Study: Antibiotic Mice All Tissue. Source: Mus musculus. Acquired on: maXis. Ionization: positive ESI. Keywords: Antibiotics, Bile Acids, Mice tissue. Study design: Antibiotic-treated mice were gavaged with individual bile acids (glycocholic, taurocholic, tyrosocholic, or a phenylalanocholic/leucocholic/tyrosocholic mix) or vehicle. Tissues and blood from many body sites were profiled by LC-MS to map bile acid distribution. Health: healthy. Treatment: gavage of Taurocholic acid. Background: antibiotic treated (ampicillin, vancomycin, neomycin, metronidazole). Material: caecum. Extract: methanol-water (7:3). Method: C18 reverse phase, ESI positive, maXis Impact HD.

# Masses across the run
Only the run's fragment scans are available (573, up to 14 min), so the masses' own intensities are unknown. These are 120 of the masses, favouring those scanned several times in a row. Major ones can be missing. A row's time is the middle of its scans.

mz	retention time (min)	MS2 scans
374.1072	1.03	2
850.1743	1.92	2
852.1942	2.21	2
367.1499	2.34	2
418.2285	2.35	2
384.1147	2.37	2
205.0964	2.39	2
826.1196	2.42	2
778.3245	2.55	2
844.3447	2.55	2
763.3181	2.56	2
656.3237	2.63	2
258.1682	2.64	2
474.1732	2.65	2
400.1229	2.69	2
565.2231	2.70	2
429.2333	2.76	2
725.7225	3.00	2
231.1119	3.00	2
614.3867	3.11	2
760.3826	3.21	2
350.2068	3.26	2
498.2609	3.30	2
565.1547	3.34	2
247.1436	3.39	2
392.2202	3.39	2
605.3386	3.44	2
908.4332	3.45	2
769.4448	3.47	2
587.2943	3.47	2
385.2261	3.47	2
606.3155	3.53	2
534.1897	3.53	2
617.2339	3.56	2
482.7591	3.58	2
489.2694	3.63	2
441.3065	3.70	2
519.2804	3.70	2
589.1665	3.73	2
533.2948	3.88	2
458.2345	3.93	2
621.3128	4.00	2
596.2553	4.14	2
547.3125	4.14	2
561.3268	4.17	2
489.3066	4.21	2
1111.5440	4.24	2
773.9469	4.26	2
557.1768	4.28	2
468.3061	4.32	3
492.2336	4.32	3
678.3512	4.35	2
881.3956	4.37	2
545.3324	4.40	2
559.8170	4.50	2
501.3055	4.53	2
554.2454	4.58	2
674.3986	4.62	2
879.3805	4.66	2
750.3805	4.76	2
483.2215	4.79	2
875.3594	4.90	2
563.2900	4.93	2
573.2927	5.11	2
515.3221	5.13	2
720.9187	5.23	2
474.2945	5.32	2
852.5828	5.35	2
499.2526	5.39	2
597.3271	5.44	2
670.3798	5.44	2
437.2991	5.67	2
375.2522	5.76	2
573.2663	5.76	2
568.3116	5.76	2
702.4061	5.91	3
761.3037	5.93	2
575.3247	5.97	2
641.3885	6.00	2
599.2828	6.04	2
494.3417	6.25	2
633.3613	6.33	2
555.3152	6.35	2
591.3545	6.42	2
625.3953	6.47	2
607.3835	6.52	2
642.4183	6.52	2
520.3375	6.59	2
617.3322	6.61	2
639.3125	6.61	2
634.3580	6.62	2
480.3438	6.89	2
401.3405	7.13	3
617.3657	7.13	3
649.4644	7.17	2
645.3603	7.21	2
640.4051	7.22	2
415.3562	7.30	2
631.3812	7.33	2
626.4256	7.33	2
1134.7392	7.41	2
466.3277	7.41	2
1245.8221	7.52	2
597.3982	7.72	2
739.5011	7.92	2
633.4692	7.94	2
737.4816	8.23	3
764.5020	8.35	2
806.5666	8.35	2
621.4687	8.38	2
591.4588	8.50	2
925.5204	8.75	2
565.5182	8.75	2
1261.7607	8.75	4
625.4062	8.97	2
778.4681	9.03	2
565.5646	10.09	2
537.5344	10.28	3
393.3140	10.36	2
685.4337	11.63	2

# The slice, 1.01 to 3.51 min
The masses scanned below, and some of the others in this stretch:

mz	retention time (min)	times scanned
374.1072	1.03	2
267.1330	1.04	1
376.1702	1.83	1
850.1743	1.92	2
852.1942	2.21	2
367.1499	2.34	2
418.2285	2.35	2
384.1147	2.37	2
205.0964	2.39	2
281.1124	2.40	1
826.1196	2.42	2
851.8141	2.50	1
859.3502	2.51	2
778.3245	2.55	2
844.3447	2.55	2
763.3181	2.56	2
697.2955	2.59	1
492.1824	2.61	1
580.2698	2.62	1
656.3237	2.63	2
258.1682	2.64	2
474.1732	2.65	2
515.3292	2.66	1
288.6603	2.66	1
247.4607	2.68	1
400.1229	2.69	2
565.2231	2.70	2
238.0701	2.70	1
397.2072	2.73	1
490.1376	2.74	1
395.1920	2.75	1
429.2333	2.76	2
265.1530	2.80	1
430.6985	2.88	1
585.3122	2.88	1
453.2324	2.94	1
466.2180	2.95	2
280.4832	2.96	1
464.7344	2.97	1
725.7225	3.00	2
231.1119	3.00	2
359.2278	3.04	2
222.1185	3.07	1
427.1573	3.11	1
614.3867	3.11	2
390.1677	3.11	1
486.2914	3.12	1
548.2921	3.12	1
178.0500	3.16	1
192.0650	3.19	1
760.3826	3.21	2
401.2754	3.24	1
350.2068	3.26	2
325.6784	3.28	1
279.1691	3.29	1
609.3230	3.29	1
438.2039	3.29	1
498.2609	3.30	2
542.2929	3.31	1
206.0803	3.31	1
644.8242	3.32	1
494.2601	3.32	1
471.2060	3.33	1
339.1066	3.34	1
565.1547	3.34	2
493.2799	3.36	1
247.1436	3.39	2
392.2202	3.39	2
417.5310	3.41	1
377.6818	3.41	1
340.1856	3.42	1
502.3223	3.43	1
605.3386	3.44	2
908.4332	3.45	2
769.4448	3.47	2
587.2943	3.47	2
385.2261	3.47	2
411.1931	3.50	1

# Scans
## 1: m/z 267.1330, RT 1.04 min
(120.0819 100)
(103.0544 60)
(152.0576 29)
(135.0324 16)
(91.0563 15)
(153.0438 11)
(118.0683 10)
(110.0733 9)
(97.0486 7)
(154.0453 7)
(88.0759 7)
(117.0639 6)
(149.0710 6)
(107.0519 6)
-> Assigned product ions: 103.0544 C8H7+, 88.0759 C4H10NO+. C13H19N2O4+; most likely C13H18N2O4 as [M+H]+. No structure assigned.

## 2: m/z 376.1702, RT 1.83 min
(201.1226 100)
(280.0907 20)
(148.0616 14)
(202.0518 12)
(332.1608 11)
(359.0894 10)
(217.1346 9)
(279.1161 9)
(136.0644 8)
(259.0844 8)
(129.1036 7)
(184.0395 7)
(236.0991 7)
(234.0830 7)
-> Assigned product ions: 217.1346 C13H17N2O+, 201.1226 C9H17N2O3+, 184.0395 C11H6NO2+. Best ion formula, uncertain: C15H26N3O8+. Estimated probability 0.52.
Ranked candidates for C15H25N3O8 [M+H]+: 16% Val-Glu-Glu, CC(C)C(N)C(=O)NC(CCC(=O)O)C(=O)NC(CCC(=O)O)C(=O)O; 4% Glu-Val-Glu, CC(C)C(NC(=O)C(N)CCC(=O)O)C(=O)NC(CCC(=O)O)C(=O)O; 80% none of these

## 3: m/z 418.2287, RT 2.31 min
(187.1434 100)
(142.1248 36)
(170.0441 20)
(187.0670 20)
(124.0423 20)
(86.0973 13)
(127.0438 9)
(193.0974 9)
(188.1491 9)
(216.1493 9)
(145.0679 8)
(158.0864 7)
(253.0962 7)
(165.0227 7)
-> C17H32N5O7+; most likely C17H31N5O7 as [M+H]+. No structure assigned. Estimated probability 0.90. Likely class: Polypeptides. This scan alone may not settle the call.

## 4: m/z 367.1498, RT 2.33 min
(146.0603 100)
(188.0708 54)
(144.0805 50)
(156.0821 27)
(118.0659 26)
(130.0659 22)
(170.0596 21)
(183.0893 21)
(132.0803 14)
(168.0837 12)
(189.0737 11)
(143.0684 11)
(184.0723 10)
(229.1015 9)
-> Assigned ions: 188.0708 C11H10NO2+, 146.0603 C9H8NO+, 144.0805 C10H10N+. C17H22N2O7, [M+H]+: 1-beta-D-Glucopyranosyl-L-tryptophan or an isomer (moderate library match). NC(Cc1cn(C2OC(CO)C(O)C(O)C2O)c2ccccc12)C(=O)O. (Nucleosides, nucleotides, and analogues > Nucleoside and nucleotide analogues)

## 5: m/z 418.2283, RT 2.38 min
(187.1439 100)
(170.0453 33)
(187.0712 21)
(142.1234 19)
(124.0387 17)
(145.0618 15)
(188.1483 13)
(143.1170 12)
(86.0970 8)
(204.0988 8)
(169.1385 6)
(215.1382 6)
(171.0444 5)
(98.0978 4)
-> Assigned product ions: 187.1439 C9H19N2O2+, 187.0712 C7H11N2O4+, 142.1234 C8H16NO+. C17H32N5O7+; most likely C17H31N5O7 as [M+H]+. No structure assigned. Estimated probability 0.95. Likely class: Polypeptides.
Ranked candidates for C17H31N5O7 [M+H]+: 4% CCC(C)C(NC(=O)C(N)C(C)O)C(=O)NC(CC(N)=O)C(=O)NC(C)C(=O)O (in silico); 4% CC(C)CC(NC(=O)C(N)C(C)O)C(=O)NC(CC(N)=O)C(=O)NC(C)C(=O)O (in silico); 3% CC(C)CC(N)C(=O)NC(C(=O)NC(CC(N)=O)C(=O)NC(C)C(=O)O)C(C)O (in silico); 89% none of these

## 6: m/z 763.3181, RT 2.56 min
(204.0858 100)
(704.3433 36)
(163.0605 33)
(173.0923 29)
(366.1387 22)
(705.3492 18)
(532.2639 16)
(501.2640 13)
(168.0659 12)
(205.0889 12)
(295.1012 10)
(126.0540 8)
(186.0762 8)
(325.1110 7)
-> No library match. No formula scored well. Small ions: 173.0923 C7H13N2O3+, 168.0659 C8H10NO3+.

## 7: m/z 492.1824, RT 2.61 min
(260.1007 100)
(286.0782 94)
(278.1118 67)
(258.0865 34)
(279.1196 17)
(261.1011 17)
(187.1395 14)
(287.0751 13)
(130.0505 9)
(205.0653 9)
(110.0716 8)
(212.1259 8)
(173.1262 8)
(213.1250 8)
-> Ion formula C20H26N7O8+; adduct and structure open. Another ion of the same compound would help confirm this. Estimated probability 0.92.

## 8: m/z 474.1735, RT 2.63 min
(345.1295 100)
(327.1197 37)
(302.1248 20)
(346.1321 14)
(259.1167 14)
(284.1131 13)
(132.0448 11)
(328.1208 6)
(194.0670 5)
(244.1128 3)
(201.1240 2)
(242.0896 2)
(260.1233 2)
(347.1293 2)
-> Assigned product ions: 345.1295 C15H17N6O4+, 132.0448 C8H6NO+. [M+H]+ of C20H23N7O7, probably Folinic acid, Nc1nc(=O)c2c([nH]1)NCC(CNc1ccc(C(=O)NC(CCC(=O)O)C(=O)O)cc1)N2C=O. Estimated probability 0.74. Likely class: Carboxylic acids and derivatives.
Ranked candidates for C20H23N7O7 [M+H]+: 74% Folinic acid, Nc1nc(=O)c2c([nH]1)NCC(CNc1ccc(C(=O)NC(CCC(=O)O)C(=O)O)cc1)N2C=O; 5% CN1C(=O)c2nc(N)nc(=O)n2CC1CNc1ccc(C(=O)NC(CCC(=O)O)C(=O)O)cc1; 3% 10-Formyltetrahydrofolate, Nc1nc2c(c(=O)[nH]1)NC(CN(C=O)c1ccc(C(=O)NC(CCC(=O)O)C(=O)O)cc1)CN2; 18% none of these

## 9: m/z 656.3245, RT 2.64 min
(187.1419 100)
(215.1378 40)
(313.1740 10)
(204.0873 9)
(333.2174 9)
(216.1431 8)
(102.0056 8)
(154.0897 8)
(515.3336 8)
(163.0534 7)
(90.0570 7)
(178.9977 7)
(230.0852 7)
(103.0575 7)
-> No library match. No formula scored well.

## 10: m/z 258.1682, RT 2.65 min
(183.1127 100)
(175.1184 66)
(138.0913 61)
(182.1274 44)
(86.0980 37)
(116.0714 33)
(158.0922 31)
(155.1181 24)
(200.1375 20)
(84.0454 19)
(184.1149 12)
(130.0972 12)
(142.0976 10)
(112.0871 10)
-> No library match. No formula scored well. Small ions: 112.0871 C5H10N3+.

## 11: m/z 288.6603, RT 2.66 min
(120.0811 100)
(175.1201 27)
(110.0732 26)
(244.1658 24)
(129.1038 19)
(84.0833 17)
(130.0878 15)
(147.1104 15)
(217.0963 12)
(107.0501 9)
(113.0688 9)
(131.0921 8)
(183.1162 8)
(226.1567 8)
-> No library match. No formula scored well.

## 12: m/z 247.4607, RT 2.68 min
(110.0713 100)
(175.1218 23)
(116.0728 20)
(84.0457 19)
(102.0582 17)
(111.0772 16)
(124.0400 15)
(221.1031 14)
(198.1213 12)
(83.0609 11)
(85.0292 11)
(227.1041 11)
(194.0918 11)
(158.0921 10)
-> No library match. No formula scored well.

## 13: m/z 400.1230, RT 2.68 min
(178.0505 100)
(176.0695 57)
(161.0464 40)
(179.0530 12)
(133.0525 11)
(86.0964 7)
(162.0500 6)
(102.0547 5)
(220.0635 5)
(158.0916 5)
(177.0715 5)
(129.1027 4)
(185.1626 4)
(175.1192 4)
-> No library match. No formula scored well. Small ions: 102.0547 C4H8NO2+, 86.0964 C5H12N+.

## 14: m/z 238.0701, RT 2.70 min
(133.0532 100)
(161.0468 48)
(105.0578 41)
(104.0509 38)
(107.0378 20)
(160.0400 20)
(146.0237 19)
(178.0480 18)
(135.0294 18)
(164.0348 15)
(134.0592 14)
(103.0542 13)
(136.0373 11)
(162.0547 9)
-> Fragments: 164.0348 C8H6NO3+, 162.0547 C9H8NO2+, 160.0400 C9H6NO2+, 135.0294 C4H7O5+, 103.0542 C8H7+. C11H12NO5+; most likely C11H11NO5 as [M+H]+. No structure assigned. Estimated probability 0.90.

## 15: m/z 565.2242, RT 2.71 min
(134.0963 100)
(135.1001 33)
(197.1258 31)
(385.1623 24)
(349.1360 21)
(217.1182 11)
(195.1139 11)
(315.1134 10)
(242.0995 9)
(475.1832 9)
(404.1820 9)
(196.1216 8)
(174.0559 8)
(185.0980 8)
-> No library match. No formula scored well. Precursor loses C6H12O6 to 385.1623. Small ions: 134.0963 C9H12N+.

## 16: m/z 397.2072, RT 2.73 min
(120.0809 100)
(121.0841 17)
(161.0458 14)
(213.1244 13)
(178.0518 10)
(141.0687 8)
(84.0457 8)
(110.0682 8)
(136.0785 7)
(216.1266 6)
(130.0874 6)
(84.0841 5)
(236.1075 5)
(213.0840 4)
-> Best ion formula, uncertain: C18H29N4O6+. Another ion of the same compound would help confirm this. Estimated probability 0.64.

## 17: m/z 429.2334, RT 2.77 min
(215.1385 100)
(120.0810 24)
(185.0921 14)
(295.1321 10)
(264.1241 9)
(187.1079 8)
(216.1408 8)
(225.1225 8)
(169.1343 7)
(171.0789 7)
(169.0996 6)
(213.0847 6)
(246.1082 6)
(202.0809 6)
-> Peaks explained: 264.1241 C14H18NO4+, 225.1225 C11H17N2O3+, 215.1385 C10H19N2O3+, 187.1079 C8H15N2O3+, 185.0921 C8H13N2O3+, 120.0810 C8H10N+. Best ion formula, uncertain: C19H33N4O7+. Estimated probability 0.54.

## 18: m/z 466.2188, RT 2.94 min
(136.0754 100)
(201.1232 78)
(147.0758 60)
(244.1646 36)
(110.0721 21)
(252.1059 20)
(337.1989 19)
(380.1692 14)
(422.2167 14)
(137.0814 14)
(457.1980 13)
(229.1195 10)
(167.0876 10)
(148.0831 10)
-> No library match. No formula scored well. Small ions: 147.0758 C5H11N2O3+.

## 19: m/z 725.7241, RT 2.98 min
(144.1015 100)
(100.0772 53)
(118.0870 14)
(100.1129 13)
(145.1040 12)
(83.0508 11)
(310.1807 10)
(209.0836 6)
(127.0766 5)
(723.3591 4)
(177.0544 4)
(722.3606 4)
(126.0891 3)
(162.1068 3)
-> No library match. No formula scored well. Small ions: 118.0870 C5H12NO2+, 100.1129 C6H14N+.

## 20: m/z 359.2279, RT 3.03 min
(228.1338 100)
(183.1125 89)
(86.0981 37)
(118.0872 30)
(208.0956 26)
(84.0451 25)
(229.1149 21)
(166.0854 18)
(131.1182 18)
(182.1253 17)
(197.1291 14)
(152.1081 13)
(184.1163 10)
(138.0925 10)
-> C16H31N4O5+; most likely C16H30N4O5 as [M+H]+. No structure assigned. This scan alone may not settle the call. Estimated probability 0.81.
Ranked candidates for C16H30N4O5 [M+H]+: 23% Gln-Val-Leu, CC(C)CC(NC(=O)C(NC(=O)C(N)CCC(N)=O)C(C)C)C(=O)O; 6% Gln-Val-Ile, CCC(C)C(NC(=O)C(NC(=O)C(N)CCC(N)=O)C(C)C)C(=O)O; 71% none of these

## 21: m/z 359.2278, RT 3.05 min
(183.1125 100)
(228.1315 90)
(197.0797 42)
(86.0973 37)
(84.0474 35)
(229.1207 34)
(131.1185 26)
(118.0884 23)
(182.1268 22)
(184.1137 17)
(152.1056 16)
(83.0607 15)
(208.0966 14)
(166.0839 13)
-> Fragment formulas: 183.1125 C9H15N2O2+, 86.0973 C5H12N+. C16H31N4O5+; most likely C16H30N4O5 as [M+H]+. No structure assigned. Estimated probability 0.95. Likely class: Carboxylic acids and derivatives.
Ranked candidates for C16H30N4O5 [M+H]+: 18% Ile-Gln-Val, CCC(C)C(N)C(=O)NC(CCC(N)=O)C(=O)NC(C(=O)O)C(C)C; 9% Leu-Gln-Val, CC(C)CC(N)C(=O)NC(CCC(N)=O)C(=O)NC(C(=O)O)C(C)C; 73% none of these

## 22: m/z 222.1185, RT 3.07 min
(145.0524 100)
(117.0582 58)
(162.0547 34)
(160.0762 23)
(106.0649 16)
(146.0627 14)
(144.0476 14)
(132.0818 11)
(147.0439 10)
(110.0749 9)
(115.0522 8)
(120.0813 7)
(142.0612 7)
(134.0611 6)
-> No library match. No formula scored well.

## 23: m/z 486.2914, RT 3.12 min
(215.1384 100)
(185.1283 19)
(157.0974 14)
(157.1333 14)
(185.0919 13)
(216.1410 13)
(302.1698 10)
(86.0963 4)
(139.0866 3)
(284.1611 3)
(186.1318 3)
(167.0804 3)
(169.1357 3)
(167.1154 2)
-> C22H40N5O7+; most likely C22H39N5O7 as [M+H]+. No structure assigned. Estimated probability 1.00. Likely class: Polypeptides.
Ranked candidates for C22H39N5O7 [M+H]+: 9% CC(C)CC(N)C(=O)NC(C)C(=O)NC(CO)C(=O)N1CCCC1C(=O)NC(C(=O)O)C(C)C (in silico); 3% CC(C)CC(NC(=O)C(C)N)C(=O)NC(CO)C(=O)N1CCCC1C(=O)NC(C(=O)O)C(C)C (in silico); 88% none of these

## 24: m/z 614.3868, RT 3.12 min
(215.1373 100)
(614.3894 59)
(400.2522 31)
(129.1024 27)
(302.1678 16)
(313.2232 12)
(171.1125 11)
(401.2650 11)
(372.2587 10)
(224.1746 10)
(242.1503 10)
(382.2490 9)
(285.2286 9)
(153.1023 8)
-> Assigned ions: 401.2650 C20H37N2O6+, 400.2522 C13H34N7O7+, 313.2232 C15H29N4O3+, 302.1678 C8H24N5O7+, 171.1125 C8H15N2O2+, 129.1024 C6H13N2O+. Best ion formula, uncertain: C28H52N7O8+. Estimated probability 0.69.

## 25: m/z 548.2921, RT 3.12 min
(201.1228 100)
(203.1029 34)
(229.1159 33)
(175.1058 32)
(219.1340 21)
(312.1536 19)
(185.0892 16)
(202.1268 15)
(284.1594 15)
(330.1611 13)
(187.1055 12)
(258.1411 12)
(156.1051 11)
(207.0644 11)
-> Peaks explained: 284.1594 C13H22N3O4+, 219.1340 C9H19N2O4+, 203.1029 C8H15N2O4+, 201.1228 C9H17N2O3+. Best ion formula, uncertain: C23H42N5O10+. Estimated probability 0.53.

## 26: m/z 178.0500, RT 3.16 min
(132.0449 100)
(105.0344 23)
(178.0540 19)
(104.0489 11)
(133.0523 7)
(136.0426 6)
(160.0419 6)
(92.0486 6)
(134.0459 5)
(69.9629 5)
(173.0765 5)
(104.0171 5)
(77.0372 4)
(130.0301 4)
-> Best ion formula, uncertain: C9H8NO3+. The call may need more than this one scan. Estimated probability 0.75.
Ranked candidates for C9H7NO3 [M+H]+: 6% 4,8-dihydroxy-1H-quinolin-2-one, O=c1cc(O)c2cccc(O)c2[nH]1; 4% 4,6-dihydroxy-1H-quinolin-2-one, O=c1cc(O)c2cc(O)ccc2[nH]1; 90% none of these

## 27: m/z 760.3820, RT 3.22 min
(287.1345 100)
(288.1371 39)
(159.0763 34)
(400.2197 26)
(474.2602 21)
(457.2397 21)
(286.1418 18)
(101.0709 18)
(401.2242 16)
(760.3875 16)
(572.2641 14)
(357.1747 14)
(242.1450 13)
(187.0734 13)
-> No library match. No formula scored well. Small ions: 159.0763 C6H11N2O3+, 101.0709 C4H9N2O+.

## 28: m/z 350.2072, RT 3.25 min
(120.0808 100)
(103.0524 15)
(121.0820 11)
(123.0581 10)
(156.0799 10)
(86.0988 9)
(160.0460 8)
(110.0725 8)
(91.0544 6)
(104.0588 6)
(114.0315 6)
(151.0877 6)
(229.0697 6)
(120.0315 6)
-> C18H28N3O4+; most likely C18H27N3O4 as [M+H]+. No structure assigned. Estimated probability 0.88.
Ranked candidates for C18H27N3O4 [M+H]+: 23% Phe-Ala-Ile, CCC(C)C(NC(=O)C(C)NC(=O)C(N)Cc1ccccc1)C(=O)O; 8% Phe-Leu-Ala, CC(C)CC(NC(=O)C(N)Cc1ccccc1)C(=O)NC(C)C(=O)O; 4% Phe-Ala-Leu, CC(C)CC(NC(=O)C(C)NC(=O)C(N)Cc1ccccc1)C(=O)O; 4% Phe-Ile-Ala, CCC(C)C(NC(=O)C(N)Cc1ccccc1)C(=O)NC(C)C(=O)O; 61% none of these

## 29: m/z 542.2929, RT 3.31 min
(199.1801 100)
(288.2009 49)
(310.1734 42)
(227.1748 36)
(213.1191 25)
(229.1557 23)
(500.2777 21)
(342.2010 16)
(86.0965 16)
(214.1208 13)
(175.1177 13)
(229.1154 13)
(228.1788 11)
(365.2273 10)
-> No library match. No formula scored well. Small ions: 86.0965 C5H12N+.

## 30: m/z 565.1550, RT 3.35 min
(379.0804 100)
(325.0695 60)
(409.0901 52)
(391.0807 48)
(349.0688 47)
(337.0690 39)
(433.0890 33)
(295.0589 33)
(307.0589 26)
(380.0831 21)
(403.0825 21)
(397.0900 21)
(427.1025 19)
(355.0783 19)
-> Best ion formula, uncertain: C26H29O14+. This scan alone may not settle the call.

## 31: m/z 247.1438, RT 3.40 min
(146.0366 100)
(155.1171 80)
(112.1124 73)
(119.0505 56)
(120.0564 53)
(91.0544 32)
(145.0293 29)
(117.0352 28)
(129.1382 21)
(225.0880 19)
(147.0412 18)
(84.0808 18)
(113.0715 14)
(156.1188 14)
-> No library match. No formula scored well. Small ions: 113.0715 C5H9N2O+, 112.1124 C7H14N+, 91.0544 C7H7+, 84.0808 C5H10N+.

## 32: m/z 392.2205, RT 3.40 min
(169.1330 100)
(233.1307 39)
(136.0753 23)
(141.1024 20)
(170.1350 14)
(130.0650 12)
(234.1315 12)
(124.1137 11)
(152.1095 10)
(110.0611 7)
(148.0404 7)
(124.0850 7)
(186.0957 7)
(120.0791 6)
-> Assigned product ions: 186.0957 C9H16NOS+, 169.1330 C9H17N2O+, 141.1024 C7H13N2O+, 136.0753 C8H10NO+, 130.0650 C9H8N+. C17H34N3O5S+; most likely C17H33N3O5S as [M+H]+. No structure assigned. Estimated probability 0.75.

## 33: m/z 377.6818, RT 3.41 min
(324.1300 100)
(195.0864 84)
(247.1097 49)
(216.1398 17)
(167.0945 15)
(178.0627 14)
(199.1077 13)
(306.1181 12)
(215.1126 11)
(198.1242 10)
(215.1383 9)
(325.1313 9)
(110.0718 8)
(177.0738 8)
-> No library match. No formula scored well.

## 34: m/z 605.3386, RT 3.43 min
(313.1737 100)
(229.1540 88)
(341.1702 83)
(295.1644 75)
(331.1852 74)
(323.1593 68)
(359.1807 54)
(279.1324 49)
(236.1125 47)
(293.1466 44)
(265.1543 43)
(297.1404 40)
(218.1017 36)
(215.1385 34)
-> Assigned product ions: 341.1702 C16H25N2O6+, 331.1852 C15H27N2O6+, 295.1644 C15H23N2O4+, 229.1540 C11H21N2O3+. C27H49N4O11+; most likely C27H48N4O11 as [M+H]+. No structure assigned. Estimated probability 0.91. Likely class: Carboxylic acids and derivatives.

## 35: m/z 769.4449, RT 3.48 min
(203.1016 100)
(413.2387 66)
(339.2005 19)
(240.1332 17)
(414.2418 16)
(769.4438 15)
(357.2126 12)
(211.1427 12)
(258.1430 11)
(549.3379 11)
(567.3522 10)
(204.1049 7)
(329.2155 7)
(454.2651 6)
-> Best ion formula, uncertain: C35H61N8O11+. Estimated probability 0.69.

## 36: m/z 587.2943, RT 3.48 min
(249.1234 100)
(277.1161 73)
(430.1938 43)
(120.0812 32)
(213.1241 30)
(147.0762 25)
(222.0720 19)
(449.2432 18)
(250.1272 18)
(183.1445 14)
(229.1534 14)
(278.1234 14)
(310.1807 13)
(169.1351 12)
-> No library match. No formula scored well. Small ions: 147.0762 C5H11N2O3+, 120.0812 C8H10N+.

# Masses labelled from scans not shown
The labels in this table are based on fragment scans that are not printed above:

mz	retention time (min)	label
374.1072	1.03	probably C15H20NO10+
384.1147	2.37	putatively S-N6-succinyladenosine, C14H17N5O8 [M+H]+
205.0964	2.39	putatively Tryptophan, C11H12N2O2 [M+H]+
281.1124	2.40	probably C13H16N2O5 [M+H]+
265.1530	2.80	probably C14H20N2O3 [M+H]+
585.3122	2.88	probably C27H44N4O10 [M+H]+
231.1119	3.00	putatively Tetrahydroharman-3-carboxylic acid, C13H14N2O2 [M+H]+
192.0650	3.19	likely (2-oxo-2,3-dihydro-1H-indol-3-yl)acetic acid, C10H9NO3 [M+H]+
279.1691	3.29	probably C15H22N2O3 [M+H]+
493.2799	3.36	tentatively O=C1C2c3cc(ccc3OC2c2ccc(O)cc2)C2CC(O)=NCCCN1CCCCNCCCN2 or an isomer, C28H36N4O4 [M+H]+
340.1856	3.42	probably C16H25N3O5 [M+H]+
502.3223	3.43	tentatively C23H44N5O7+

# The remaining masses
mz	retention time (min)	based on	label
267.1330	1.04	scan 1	probably C13H18N2O4 [M+H]+
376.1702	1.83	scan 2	tentatively C15H26N3O8+
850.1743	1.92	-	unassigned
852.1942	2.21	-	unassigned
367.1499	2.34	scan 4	tentatively 1-beta-D-Glucopyranosyl-L-tryptophan or an isomer, C17H22N2O7 [M+H]+
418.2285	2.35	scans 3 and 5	probably C17H31N5O7 [M+H]+
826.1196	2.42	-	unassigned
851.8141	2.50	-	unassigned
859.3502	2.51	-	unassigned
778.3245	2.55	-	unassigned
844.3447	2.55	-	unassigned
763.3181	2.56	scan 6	unassigned
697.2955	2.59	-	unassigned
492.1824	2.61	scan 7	probably C20H26N7O8+
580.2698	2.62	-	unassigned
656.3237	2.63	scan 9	unassigned
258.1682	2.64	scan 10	unassigned
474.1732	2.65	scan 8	likely Folinic acid, C20H23N7O7 [M+H]+
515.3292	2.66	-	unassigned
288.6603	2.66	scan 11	unassigned
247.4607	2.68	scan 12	unassigned
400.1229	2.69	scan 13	unassigned
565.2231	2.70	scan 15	unassigned
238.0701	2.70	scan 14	probably C11H11NO5 [M+H]+
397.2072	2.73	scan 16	tentatively C18H29N4O6+
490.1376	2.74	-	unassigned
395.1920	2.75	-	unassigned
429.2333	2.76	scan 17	tentatively C19H33N4O7+
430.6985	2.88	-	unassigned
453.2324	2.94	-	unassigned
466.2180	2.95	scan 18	unassigned
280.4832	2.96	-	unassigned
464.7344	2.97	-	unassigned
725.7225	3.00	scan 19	unassigned
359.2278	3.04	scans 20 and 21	probably C16H30N4O5 [M+H]+
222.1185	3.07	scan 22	unassigned
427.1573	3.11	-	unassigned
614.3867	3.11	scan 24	tentatively C28H52N7O8+
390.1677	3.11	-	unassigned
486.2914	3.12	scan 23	probably C22H39N5O7 [M+H]+
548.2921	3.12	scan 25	tentatively C23H42N5O10+
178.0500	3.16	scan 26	tentatively C9H8NO3+
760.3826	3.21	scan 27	unassigned
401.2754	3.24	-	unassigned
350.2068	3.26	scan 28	probably C18H27N3O4 [M+H]+
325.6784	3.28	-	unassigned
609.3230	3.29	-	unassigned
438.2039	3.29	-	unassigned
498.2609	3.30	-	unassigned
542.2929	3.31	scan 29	unassigned
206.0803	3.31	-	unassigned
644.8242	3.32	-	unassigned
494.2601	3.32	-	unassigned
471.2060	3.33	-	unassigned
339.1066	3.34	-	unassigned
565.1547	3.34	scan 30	tentatively C26H29O14+
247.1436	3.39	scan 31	unassigned
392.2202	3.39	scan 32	probably C17H33N3O5S [M+H]+
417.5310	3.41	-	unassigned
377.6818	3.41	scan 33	unassigned
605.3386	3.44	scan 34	probably C27H48N4O11 [M+H]+
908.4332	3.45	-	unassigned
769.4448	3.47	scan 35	tentatively C35H61N8O11+
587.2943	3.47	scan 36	unassigned
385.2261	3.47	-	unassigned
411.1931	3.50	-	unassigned